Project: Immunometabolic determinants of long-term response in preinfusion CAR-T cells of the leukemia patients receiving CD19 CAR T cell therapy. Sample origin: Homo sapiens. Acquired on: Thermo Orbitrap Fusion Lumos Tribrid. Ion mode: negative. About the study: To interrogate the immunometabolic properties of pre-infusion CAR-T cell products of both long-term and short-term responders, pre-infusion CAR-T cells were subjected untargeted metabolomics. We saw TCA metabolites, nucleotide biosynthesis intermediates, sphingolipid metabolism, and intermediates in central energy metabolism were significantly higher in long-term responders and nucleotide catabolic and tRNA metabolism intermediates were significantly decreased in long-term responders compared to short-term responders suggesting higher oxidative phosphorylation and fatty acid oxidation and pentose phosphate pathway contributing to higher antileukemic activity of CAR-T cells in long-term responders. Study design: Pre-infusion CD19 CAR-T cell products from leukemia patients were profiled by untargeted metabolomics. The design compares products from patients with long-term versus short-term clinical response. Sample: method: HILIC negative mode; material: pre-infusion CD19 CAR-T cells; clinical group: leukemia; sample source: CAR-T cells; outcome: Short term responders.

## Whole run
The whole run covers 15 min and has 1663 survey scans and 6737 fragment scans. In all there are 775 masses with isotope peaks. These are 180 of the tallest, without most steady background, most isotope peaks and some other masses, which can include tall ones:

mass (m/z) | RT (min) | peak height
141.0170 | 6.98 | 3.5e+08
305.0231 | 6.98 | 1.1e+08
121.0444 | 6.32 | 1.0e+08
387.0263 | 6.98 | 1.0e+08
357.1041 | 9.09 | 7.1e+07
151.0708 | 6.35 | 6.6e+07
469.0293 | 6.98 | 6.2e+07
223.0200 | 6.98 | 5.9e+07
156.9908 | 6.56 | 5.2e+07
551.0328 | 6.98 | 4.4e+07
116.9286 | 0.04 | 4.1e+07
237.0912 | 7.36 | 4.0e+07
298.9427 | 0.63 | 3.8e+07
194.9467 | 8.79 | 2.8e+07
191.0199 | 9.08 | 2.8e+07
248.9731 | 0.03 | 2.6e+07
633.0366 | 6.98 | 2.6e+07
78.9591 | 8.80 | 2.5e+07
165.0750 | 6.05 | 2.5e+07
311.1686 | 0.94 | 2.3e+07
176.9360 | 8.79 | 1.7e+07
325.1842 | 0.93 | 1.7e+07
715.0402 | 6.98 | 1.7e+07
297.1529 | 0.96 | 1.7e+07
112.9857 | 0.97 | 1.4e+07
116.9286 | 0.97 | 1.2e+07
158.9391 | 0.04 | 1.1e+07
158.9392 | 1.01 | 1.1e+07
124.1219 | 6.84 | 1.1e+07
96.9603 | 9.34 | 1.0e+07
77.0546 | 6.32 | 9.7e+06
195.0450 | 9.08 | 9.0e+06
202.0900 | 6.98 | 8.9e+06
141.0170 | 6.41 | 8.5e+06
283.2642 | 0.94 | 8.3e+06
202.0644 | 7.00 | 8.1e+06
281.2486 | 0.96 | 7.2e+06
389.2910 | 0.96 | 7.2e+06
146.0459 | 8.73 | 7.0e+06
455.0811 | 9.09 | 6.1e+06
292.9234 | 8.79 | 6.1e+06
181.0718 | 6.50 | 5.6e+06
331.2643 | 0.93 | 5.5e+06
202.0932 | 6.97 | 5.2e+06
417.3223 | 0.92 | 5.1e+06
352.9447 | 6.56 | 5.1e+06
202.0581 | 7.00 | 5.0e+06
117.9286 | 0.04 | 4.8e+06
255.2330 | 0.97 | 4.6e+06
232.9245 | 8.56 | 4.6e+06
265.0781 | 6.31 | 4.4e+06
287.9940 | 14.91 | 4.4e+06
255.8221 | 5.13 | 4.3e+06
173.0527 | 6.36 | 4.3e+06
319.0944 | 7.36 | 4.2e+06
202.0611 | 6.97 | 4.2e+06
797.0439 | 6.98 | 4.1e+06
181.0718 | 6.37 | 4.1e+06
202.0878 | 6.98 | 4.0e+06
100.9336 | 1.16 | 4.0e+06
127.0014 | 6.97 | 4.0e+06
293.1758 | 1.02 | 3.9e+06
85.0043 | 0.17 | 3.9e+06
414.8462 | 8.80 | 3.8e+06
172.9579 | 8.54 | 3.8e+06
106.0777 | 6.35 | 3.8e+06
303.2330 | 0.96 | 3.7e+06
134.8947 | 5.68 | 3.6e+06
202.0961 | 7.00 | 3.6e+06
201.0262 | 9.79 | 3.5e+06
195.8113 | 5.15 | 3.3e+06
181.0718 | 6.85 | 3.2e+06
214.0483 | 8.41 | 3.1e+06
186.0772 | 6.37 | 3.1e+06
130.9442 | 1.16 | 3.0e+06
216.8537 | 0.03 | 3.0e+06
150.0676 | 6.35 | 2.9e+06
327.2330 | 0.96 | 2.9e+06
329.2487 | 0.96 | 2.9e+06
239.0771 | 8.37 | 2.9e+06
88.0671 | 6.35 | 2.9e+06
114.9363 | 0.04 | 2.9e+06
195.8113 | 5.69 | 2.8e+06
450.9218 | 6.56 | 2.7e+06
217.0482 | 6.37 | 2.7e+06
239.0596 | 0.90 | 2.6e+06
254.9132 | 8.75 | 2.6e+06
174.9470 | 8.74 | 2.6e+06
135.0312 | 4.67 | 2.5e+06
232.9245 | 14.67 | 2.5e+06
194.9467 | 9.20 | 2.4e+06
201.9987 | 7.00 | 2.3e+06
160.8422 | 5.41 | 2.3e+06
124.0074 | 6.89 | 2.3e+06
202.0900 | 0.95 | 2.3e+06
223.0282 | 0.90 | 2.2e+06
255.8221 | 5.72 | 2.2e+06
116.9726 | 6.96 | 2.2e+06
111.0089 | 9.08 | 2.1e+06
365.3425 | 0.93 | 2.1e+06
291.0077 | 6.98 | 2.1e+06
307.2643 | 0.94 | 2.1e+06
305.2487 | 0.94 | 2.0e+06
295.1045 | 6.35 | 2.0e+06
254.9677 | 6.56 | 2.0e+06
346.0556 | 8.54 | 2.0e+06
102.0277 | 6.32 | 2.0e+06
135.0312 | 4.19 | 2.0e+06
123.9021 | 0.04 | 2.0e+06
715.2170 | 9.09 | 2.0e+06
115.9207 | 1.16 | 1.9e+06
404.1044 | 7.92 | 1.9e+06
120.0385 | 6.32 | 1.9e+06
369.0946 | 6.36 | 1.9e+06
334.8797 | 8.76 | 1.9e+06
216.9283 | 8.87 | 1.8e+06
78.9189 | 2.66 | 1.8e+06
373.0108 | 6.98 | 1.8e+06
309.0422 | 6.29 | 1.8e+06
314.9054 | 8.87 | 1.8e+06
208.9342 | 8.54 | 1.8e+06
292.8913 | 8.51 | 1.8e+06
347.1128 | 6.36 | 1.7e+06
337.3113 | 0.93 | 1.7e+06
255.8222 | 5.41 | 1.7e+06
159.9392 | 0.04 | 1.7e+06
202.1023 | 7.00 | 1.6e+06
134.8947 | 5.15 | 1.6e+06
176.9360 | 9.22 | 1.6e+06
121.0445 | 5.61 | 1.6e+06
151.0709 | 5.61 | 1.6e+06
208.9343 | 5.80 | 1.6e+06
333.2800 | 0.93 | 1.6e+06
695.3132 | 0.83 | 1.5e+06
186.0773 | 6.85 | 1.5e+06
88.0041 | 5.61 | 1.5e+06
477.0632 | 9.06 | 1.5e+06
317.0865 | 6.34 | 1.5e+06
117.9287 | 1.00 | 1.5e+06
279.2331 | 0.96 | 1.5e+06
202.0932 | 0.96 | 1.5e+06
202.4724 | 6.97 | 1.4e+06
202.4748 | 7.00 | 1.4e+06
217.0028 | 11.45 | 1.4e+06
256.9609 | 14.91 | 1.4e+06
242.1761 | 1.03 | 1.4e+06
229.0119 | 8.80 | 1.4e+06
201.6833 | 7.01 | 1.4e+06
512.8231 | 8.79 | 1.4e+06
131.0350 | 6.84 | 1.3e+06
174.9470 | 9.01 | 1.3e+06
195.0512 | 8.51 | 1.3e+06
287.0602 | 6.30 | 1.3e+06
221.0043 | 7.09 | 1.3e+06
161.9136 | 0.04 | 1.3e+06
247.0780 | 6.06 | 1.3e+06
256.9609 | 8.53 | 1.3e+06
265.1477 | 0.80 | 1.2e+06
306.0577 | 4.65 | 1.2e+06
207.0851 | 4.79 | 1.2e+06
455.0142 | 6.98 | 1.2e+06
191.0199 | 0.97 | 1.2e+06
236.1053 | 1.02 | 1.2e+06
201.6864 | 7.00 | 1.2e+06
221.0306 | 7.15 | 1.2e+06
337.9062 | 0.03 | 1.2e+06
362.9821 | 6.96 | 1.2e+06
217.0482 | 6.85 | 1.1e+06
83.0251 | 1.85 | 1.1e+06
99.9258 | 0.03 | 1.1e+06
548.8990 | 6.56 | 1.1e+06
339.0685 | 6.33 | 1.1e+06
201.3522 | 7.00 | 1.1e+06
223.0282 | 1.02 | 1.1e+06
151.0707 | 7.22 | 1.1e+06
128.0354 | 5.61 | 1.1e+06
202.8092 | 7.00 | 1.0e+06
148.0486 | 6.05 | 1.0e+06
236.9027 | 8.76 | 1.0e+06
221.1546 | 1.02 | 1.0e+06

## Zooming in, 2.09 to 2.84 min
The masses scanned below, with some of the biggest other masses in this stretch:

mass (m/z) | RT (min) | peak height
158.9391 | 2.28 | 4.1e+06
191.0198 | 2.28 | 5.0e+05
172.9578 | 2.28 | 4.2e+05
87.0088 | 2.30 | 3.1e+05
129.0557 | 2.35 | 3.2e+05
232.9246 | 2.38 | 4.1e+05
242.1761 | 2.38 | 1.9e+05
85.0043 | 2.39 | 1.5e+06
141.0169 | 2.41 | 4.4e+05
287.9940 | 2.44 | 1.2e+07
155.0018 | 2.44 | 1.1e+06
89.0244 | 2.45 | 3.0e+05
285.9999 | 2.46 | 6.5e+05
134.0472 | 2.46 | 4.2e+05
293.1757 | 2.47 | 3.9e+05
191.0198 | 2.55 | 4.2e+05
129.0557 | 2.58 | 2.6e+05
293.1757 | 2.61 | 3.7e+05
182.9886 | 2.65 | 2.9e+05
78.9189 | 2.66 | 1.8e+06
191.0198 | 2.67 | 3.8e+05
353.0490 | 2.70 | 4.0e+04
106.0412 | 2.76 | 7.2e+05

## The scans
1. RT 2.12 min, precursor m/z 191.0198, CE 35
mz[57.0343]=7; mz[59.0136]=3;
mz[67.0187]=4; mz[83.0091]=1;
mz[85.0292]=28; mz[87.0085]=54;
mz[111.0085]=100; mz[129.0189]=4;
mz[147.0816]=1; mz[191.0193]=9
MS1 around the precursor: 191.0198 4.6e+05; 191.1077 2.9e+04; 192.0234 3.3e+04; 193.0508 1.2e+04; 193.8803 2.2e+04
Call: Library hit: Citric acid; C6H8O7; [M-H]-; O=C(O)CC(O)(CC(=O)O)C(=O)O.
Peak formulas, by exact mass: 191.0193 = precursor; 129.0189 = C5H5O4-; 111.0085 = C5H3O3-; 87.0085 = C3H3O3-; 85.0292 = C4H5O2-; 67.0187 = C4H3O-; 59.0136 = C2H3O2- acetate or sugar cross-ring ion; 57.0343 = C3H5O-

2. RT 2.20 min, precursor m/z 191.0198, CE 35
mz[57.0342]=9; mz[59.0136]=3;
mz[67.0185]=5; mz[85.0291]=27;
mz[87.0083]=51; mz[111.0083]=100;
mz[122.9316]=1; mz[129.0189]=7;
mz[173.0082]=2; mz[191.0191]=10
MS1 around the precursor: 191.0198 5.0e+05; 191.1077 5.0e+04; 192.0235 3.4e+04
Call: Neutral formula C6H8O7 ([M-H]-); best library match Citric acid, SMILES O=C(O)CC(O)(CC(=O)O)C(=O)O.
Peak formulas, by exact mass: 191.0191 = precursor; 129.0189 = C5H5O4-; 111.0083 = C5H3O3-; 87.0083 = C3H3O3-; 85.0291 = C4H5O2-; 67.0185 = C4H3O-; 59.0136 = C2H3O2- acetate or sugar cross-ring ion; 57.0342 = C3H5O-

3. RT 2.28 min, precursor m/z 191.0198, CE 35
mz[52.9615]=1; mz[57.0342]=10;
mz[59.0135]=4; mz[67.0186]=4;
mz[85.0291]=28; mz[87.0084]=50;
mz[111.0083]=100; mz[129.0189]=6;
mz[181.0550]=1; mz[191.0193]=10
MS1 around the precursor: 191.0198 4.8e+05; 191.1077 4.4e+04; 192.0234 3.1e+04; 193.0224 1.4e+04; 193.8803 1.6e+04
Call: Level 2: Citric acid | C6H8O7 | [M-H]- | O=C(O)CC(O)(CC(=O)O)C(=O)O.
Peak formulas, by exact mass: 191.0193 = precursor; 129.0189 = C5H5O4-; 111.0083 = C5H3O3-; 87.0084 = C3H3O3-; 85.0291 = C4H5O2-; 67.0186 = C4H3O-; 59.0135 = C2H3O2- acetate or sugar cross-ring ion; 57.0342 = C3H5O-

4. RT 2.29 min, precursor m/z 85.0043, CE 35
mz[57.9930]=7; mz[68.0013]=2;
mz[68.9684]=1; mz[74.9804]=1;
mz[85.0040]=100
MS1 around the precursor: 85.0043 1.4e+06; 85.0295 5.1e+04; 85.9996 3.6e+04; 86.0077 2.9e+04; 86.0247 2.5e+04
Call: C2HN2O2-; most likely C2H2N2O2 as [M-H]-. No structure assigned.
Candidates for C2H2N2O2 [M-H]-, with the chance of each: 1-cyano-N-hydroxyformamide, N#CC(=O)NO 0.29; Furoxan, [O-][n+]1ccno1 0.13; something else 0.58
Peak formulas, by exact mass: 85.0040 = precursor; 68.0013 = C2N2O-•; 57.9930 = CNO2-

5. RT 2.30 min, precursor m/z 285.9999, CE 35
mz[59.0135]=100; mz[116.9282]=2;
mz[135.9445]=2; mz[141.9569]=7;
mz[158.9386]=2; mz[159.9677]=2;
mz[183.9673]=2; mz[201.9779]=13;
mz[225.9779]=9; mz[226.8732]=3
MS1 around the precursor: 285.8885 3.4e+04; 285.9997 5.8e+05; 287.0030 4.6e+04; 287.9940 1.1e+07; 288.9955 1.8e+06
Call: Low-mass fragments fit 59.0135 C2H3O2-. Candidate ion formulas, none certain: C6H10ClN3O6P-, score 0.10.

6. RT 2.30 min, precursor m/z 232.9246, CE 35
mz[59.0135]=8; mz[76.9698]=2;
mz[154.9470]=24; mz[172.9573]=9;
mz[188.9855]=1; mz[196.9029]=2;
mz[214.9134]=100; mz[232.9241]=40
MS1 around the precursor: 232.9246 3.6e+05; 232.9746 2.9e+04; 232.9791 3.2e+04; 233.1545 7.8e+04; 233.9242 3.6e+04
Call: Likely inorganic or metal-containing ion.

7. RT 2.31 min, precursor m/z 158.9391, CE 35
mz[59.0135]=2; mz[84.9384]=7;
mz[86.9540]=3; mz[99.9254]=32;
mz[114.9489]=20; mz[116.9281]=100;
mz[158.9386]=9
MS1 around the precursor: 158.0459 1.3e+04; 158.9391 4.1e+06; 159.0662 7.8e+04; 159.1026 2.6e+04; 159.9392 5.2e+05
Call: Likely inorganic or metal-containing ion.

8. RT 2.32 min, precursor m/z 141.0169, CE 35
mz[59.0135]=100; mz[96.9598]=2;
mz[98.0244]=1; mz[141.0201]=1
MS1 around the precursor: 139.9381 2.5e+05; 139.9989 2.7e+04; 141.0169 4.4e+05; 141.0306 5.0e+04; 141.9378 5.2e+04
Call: C4H6NaO4-; most likely C4H8O4 as [M+Na-2H]-. No structure assigned. This ion alone may not settle the call.
Peak formulas, by exact mass: 59.0135 = C2H3O2-

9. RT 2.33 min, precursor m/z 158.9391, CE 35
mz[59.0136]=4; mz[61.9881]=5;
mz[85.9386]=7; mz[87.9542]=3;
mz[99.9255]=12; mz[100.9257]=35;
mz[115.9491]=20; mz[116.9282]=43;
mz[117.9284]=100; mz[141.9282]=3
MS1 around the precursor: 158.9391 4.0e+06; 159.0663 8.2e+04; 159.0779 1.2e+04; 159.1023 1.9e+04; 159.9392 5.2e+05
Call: Likely inorganic or metal-containing ion.

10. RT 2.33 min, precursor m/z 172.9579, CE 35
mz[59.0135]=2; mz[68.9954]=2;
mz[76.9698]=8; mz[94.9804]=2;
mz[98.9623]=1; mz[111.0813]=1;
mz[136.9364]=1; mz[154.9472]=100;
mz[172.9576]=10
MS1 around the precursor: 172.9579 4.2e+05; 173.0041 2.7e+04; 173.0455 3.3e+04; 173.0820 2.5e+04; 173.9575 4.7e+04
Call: Likely inorganic or metal-containing ion.

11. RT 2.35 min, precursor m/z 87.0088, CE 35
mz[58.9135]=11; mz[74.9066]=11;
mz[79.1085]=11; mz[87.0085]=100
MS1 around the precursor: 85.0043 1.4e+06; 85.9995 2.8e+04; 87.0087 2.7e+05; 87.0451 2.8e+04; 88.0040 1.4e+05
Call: Best ion formula, uncertain: C3H3O3-.

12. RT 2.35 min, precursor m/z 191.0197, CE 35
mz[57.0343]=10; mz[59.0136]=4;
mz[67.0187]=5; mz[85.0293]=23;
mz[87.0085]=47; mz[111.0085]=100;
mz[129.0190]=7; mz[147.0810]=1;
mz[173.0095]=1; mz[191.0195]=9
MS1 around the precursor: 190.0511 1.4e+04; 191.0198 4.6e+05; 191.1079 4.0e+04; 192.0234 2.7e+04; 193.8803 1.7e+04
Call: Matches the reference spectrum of Citric acid. Formula C6H8O7, ion [M-H]-, structure O=C(O)CC(O)(CC(=O)O)C(=O)O.
Peak formulas, by exact mass: 191.0195 = precursor; 129.0190 = C5H5O4-; 111.0085 = C5H3O3-; 87.0085 = C3H3O3-; 85.0293 = C4H5O2-; 67.0187 = C4H3O-; 59.0136 = C2H3O2- acetate or sugar cross-ring ion; 57.0343 = C3H5O-

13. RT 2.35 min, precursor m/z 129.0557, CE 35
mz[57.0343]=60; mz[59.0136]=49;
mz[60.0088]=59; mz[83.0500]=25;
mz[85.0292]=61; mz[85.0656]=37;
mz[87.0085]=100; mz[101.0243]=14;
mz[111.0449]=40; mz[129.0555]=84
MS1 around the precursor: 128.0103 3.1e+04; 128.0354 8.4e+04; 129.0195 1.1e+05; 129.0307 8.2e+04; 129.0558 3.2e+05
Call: Ion formula C6H9O3-; adduct and structure open.
Peak formulas, by exact mass: 129.0555 = precursor; 111.0449 = C6H7O2-; 101.0243 = C4H5O3-; 87.0085 = C3H3O3-; 85.0656 = C5H9O-; 85.0292 = C4H5O2-; 83.0500 = C5H7O-; 59.0136 = C2H3O2-; 57.0343 = C3H5O-

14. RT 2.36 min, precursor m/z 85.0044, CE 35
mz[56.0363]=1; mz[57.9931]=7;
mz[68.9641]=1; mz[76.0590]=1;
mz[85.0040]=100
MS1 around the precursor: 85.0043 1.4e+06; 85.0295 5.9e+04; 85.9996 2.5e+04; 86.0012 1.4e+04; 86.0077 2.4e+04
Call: C2HN2O2-; most likely C2H2N2O2 as [M-H]-. No structure assigned.
Candidates for C2H2N2O2 [M-H]-, with the chance of each: 1-cyano-N-hydroxyformamide, N#CC(=O)NO 0.14; something else 0.86
Peak formulas, by exact mass: 85.0040 = precursor; 57.9931 = CNO2-

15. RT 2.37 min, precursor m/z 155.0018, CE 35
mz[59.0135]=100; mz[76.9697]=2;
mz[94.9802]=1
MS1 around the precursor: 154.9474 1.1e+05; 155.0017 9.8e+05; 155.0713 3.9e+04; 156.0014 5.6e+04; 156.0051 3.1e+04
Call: Best ion formula, uncertain: C3H7O5S-. This spectrum alone may not be enough to confirm it.
Candidates for C3H8O5S [M-H]-, with the chance of each: LLQ, O=S(=O)(O)CC(O)CO 0.45; 2,2-dihydroxypropane-1-sulfonic acid, CC(O)(O)CS(=O)(=O)O 0.03; something else 0.52
Peak formulas, by exact mass: 59.0135 = C2H3O2-

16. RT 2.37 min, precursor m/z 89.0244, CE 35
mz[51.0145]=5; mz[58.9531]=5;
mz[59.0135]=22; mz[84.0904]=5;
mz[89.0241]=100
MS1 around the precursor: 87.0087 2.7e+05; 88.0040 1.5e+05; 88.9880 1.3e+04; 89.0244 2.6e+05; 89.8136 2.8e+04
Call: C3H5O3-; most likely C3H6O3 as [M-H]-. No structure assigned.
Candidates for C3H6O3 [M-H]-, with the chance of each: 3-hydroxypropionic acid, O=C(O)CCO 0.36; Methoxyacetic acid, COCC(=O)O 0.12; 3-(hydroxymethyl)oxiran-2-ol, OCC1OC1O 0.08; something else 0.44
Peak formulas, by exact mass: 89.0241 = precursor; 59.0135 = C2H3O2-

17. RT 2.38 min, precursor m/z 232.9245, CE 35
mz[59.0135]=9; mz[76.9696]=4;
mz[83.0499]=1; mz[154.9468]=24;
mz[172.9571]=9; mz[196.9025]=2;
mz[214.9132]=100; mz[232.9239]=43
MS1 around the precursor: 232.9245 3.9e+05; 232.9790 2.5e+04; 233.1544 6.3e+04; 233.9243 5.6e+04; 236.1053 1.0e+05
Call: Likely inorganic or metal-containing ion.

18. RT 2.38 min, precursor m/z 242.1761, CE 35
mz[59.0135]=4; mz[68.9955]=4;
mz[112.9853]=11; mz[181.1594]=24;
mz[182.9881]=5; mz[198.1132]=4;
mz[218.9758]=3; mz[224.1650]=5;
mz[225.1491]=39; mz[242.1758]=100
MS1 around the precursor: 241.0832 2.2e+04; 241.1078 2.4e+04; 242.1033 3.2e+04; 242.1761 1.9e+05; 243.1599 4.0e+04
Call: C13H24NO3-; most likely C13H25NO3 as [M-H]-. No structure assigned.
Candidates for C13H25NO3 [M-H]-, with the chance of each: 13-amino-13-oxotridecanoic acid, NC(=O)CCCCCCCCCCCC(=O)O (in silico) 0.18; something else 0.82
Peak formulas, by exact mass: 242.1758 = precursor; 225.1491 = C13H21O3-; 224.1650 = C13H22NO2-; 198.1132 = C10H16NO3-; 181.1594 = C12H21O-; 59.0135 = C2H3O2-

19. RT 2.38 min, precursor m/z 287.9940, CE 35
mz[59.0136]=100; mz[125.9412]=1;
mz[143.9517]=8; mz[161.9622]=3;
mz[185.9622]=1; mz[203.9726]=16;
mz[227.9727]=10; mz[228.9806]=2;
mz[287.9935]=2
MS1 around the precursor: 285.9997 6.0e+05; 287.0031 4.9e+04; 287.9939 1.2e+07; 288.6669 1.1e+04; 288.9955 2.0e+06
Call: Low-mass fragments fit 59.0136 C2H3O2-. Candidate ion formulas, none certain: C8H6N3O7S-, score 0.12; C8H8N3O5P2-, score 0.09.

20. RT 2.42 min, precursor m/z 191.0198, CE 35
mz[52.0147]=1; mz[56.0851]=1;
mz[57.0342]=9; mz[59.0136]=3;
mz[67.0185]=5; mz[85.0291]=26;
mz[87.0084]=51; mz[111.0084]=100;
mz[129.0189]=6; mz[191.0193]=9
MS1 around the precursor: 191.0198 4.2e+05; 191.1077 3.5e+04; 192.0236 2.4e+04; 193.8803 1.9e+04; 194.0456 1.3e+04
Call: C6H8O7, seen as [M-H]-. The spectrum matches Citric acid, O=C(O)CC(O)(CC(=O)O)C(=O)O (MSI level 2).
Peak formulas, by exact mass: 191.0193 = precursor; 129.0189 = C5H5O4-; 111.0084 = C5H3O3-; 87.0084 = C3H3O3-; 85.0291 = C4H5O2-; 67.0185 = C4H3O-; 59.0136 = C2H3O2- acetate or sugar cross-ring ion; 57.0342 = C3H5O-

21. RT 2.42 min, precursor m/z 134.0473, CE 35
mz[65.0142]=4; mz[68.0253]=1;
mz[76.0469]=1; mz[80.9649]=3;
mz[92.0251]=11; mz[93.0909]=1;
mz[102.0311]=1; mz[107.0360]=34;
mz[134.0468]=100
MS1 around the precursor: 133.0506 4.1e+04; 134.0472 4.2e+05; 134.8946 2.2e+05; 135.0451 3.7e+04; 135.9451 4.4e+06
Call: Adenine, Nc1nc[nH]c2ncnc1-2; C5H5N5, [M-H]-. No standard was run.
Candidates for C5H5N5 [M-H]-, with the chance of each: Adenine, Nc1nc[nH]c2ncnc1-2 0.95; something else 0.05
Peak formulas, by exact mass: 134.0468 = precursor; 107.0360 = C4H3N4-; 92.0251 = C4H2N3-; 65.0142 = C3HN2-

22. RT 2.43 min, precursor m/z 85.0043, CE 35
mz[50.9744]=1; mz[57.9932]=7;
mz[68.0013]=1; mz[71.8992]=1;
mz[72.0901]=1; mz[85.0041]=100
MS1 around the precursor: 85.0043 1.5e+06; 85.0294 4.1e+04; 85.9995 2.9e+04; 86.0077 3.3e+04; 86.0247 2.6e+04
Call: C2HN2O2-; most likely C2H2N2O2 as [M-H]-. No structure assigned.
Candidates for C2H2N2O2 [M-H]-, with the chance of each: 1-cyano-N-hydroxyformamide, N#CC(=O)NO 0.29; Furoxan, [O-][n+]1ccno1 0.05; something else 0.66
Peak formulas, by exact mass: 85.0041 = precursor; 68.0013 = C2N2O-•; 57.9932 = CNO2-

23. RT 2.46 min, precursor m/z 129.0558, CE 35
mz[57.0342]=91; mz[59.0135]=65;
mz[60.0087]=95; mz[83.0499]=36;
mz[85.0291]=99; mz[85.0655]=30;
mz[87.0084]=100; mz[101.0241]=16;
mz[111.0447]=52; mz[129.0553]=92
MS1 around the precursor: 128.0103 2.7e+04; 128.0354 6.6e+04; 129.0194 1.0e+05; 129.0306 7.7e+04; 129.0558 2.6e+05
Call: Ion formula C6H9O3-; adduct and structure open.
Peak formulas, by exact mass: 129.0553 = precursor; 111.0447 = C6H7O2-; 101.0241 = C4H5O3-; 87.0084 = C3H3O3-; 85.0655 = C5H9O-; 85.0291 = C4H5O2-; 83.0499 = C5H7O-; 59.0135 = C2H3O2-; 57.0342 = C3H5O-

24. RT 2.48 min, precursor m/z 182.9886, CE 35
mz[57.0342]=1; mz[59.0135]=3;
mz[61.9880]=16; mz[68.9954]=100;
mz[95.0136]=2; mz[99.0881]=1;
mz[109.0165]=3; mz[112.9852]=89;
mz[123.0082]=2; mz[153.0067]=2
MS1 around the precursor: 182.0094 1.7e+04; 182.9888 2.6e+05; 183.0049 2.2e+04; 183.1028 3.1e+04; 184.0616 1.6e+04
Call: Ion formula C3HF6O2-; adduct and structure open.
Peak formulas, by exact mass: 112.9852 = C2F3O2-; 68.9954 = CF3-

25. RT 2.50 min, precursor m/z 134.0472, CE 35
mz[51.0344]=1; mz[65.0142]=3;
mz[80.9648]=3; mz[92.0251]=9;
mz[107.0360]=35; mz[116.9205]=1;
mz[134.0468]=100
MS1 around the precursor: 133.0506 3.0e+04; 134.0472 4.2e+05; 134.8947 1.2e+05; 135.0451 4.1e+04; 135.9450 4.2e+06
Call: Adenine, Nc1nc[nH]c2ncnc1-2; C5H5N5, [M-H]-. No standard was run.
Candidates for C5H5N5 [M-H]-, with the chance of each: Adenine, Nc1nc[nH]c2ncnc1-2 0.94; something else 0.06
Peak formulas, by exact mass: 134.0468 = precursor; 107.0360 = C4H3N4-; 92.0251 = C4H2N3-; 65.0142 = C3HN2-

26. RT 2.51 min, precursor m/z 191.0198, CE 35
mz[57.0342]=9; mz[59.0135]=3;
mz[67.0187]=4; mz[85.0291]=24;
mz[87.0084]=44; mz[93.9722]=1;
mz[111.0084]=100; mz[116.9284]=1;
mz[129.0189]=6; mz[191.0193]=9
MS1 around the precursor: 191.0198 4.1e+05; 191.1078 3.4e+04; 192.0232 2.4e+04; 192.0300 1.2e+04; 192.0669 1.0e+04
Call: Citric acid, C6H8O7, [M-H]-, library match (level 2). SMILES O=C(O)CC(O)(CC(=O)O)C(=O)O A positional isomer or stereoisomer could give the same spectrum.
Peak formulas, by exact mass: 191.0193 = precursor; 129.0189 = C5H5O4-; 111.0084 = C5H3O3-; 87.0084 = C3H3O3-; 85.0291 = C4H5O2-; 67.0187 = C4H3O-; 59.0135 = C2H3O2- acetate or sugar cross-ring ion; 57.0342 = C3H5O-

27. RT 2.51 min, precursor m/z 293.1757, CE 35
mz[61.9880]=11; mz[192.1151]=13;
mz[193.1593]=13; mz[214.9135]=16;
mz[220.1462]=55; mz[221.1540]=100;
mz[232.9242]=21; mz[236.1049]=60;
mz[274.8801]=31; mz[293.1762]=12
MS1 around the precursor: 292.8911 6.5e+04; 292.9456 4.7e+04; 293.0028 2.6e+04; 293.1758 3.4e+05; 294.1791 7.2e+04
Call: Ion formula C17H25O4-; adduct and structure open. Likely class: Prenol lipids.
Peak formulas, by exact mass: 293.1762 = precursor; 236.1049 = C13H16O4-•; 221.1540 = C14H21O2-; 220.1462 = C14H20O2-•; 193.1593 = C13H21O-; 192.1151 = C12H16O2-•

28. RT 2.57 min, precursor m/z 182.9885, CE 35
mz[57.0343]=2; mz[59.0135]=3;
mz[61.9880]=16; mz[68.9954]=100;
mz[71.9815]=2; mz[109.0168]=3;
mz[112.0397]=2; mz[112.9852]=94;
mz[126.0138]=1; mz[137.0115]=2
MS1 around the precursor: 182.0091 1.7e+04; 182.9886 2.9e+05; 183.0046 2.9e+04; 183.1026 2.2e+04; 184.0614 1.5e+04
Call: Ion formula C3HF6O2-; adduct and structure open.
Peak formulas, by exact mass: 112.9852 = C2F3O2-; 68.9954 = CF3-

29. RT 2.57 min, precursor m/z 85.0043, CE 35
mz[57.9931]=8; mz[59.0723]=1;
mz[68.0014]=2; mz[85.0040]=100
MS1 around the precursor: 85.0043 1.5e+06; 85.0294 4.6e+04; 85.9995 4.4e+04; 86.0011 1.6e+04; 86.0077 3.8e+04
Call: C2HN2O2-; most likely C2H2N2O2 as [M-H]-. No structure assigned.
Candidates for C2H2N2O2 [M-H]-, with the chance of each: 1-cyano-N-hydroxyformamide, N#CC(=O)NO 0.14; something else 0.86
Peak formulas, by exact mass: 85.0040 = precursor; 68.0014 = C2N2O-•; 57.9931 = CNO2-

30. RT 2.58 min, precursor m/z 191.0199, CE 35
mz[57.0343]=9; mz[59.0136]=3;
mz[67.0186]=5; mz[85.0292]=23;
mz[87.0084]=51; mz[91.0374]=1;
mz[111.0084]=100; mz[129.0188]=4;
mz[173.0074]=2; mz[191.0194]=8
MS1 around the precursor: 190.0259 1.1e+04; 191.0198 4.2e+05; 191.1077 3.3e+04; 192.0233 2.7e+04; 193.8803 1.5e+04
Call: Level 2: Citric acid | C6H8O7 | [M-H]- | OC(=O)C(O)(CC(=O)O)CC(=O)O.
Peak formulas, by exact mass: 191.0194 = precursor; 129.0188 = C5H5O4-; 111.0084 = C5H3O3-; 87.0084 = C3H3O3-; 85.0292 = C4H5O2-; 67.0186 = C4H3O-; 59.0136 = C2H3O2- acetate or sugar cross-ring ion; 57.0343 = C3H5O-

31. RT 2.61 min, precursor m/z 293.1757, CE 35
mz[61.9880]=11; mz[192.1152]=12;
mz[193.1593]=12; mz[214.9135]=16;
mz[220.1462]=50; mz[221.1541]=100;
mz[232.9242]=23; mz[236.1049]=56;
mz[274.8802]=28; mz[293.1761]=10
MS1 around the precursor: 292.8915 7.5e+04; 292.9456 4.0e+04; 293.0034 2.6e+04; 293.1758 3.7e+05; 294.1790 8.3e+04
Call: Ion formula C17H25O4-; adduct and structure open.
Peak formulas, by exact mass: 293.1761 = precursor; 236.1049 = C13H16O4-•; 221.1541 = C14H21O2-; 220.1462 = C14H20O2-•; 193.1593 = C13H21O-; 192.1152 = C12H16O2-•

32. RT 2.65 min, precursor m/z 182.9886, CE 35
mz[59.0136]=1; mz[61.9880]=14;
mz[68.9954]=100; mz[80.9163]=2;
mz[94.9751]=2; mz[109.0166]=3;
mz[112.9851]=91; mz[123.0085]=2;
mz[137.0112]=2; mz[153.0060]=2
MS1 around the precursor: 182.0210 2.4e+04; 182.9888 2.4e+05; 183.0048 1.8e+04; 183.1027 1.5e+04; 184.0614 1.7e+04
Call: Ion formula C3HF6O2-; adduct and structure open.
Peak formulas, by exact mass: 112.9851 = C2F3O2-; 68.9954 = CF3-

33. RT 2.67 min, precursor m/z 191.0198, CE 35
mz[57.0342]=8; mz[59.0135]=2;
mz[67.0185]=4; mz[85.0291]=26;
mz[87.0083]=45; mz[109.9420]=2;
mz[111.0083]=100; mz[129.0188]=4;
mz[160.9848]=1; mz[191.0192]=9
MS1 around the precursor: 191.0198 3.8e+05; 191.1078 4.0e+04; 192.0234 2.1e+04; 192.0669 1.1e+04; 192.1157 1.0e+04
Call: [M-H]-, C6H8O7, O=C(O)CC(O)(CC(=O)O)C(=O)O, Citric acid [level 2].
Peak formulas, by exact mass: 191.0192 = precursor; 129.0188 = C5H5O4-; 111.0083 = C5H3O3-; 87.0083 = C3H3O3-; 85.0291 = C4H5O2-; 67.0185 = C4H3O-; 59.0135 = C2H3O2- acetate or sugar cross-ring ion; 57.0342 = C3H5O-

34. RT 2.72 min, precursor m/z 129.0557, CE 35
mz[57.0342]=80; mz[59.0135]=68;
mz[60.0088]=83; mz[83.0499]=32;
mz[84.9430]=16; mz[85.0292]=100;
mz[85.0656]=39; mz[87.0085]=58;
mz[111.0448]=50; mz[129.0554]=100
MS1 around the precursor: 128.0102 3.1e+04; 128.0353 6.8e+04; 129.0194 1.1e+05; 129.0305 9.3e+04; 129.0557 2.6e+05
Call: Ion formula C6H9O3-; adduct and structure open.
Peak formulas, by exact mass: 129.0554 = precursor; 111.0448 = C6H7O2-; 87.0085 = C3H3O3-; 85.0656 = C5H9O-; 85.0292 = C4H5O2-; 83.0499 = C5H7O-; 59.0135 = C2H3O2-; 57.0342 = C3H5O-

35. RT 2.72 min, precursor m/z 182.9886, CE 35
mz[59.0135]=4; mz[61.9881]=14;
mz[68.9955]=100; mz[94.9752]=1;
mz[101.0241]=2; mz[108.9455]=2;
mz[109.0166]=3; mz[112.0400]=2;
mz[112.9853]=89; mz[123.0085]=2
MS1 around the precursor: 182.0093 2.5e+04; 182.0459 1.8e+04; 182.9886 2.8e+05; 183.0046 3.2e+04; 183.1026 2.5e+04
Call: Ion formula C3HF6O2-; adduct and structure open.
Peak formulas, by exact mass: 112.9853 = C2F3O2-; 68.9955 = CF3-

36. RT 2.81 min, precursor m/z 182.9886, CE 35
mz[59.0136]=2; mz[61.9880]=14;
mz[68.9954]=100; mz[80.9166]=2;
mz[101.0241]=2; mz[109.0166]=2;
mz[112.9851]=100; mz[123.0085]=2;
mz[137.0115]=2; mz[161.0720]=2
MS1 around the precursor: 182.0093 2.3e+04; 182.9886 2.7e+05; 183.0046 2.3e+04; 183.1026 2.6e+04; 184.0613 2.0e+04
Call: Ion formula C3HF6O2-; adduct and structure open.
Peak formulas, by exact mass: 112.9851 = C2F3O2-; 68.9954 = CF3-

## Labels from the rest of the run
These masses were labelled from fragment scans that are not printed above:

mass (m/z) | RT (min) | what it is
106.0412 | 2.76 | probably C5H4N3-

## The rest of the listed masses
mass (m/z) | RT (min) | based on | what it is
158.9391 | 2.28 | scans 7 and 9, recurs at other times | probably an inorganic or metal-containing ion (perhaps background, or a peak's tail)
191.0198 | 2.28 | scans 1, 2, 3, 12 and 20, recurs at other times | putatively Citric acid, C6H8O7 [M-H]- (perhaps background, or a peak's tail)
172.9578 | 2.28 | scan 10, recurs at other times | probably an inorganic or metal-containing ion (perhaps background, or a peak's tail)
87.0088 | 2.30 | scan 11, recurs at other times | tentatively C3H3O3- (perhaps background, or a peak's tail)
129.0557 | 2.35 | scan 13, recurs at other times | C6H9O3- (perhaps background, or a peak's tail)
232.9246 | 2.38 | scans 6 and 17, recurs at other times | probably an inorganic or metal-containing ion (perhaps background, or a peak's tail)
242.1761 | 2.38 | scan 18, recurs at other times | probably C13H25NO3 [M-H]- (perhaps background, or a peak's tail)
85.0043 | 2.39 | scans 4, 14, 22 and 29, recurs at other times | probably C2H2N2O2 [M-H]- (perhaps background, or a peak's tail)
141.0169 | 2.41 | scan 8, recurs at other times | probably C4H8O4 [M+Na-2H]- (perhaps background, or a peak's tail)
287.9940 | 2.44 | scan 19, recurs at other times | unknown (perhaps background, or a peak's tail)
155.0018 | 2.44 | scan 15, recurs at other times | tentatively C3H7O5S- (perhaps background, or a peak's tail)
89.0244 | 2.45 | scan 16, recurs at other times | probably C3H6O3 [M-H]- (perhaps background, or a peak's tail)
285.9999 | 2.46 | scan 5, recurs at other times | unknown (perhaps background, or a peak's tail)
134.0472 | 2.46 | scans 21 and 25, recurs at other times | Adenine, C5H5N5 [M-H]- (perhaps background, or a peak's tail)
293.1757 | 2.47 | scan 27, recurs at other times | C17H25O4- (perhaps background, or a peak's tail)
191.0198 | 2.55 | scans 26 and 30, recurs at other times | putatively Citric acid, C6H8O7 [M-H]- (perhaps background, or a peak's tail)
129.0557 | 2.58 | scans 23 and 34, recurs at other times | C6H9O3- (perhaps background, or a peak's tail)
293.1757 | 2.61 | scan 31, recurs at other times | C17H25O4- (perhaps background, or a peak's tail)
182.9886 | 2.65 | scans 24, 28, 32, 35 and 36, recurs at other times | C3HF6O2- (perhaps background, or a peak's tail)
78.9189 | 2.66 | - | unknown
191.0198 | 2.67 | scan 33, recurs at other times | putatively Citric acid, C6H8O7 [M-H]- (perhaps background, or a peak's tail)
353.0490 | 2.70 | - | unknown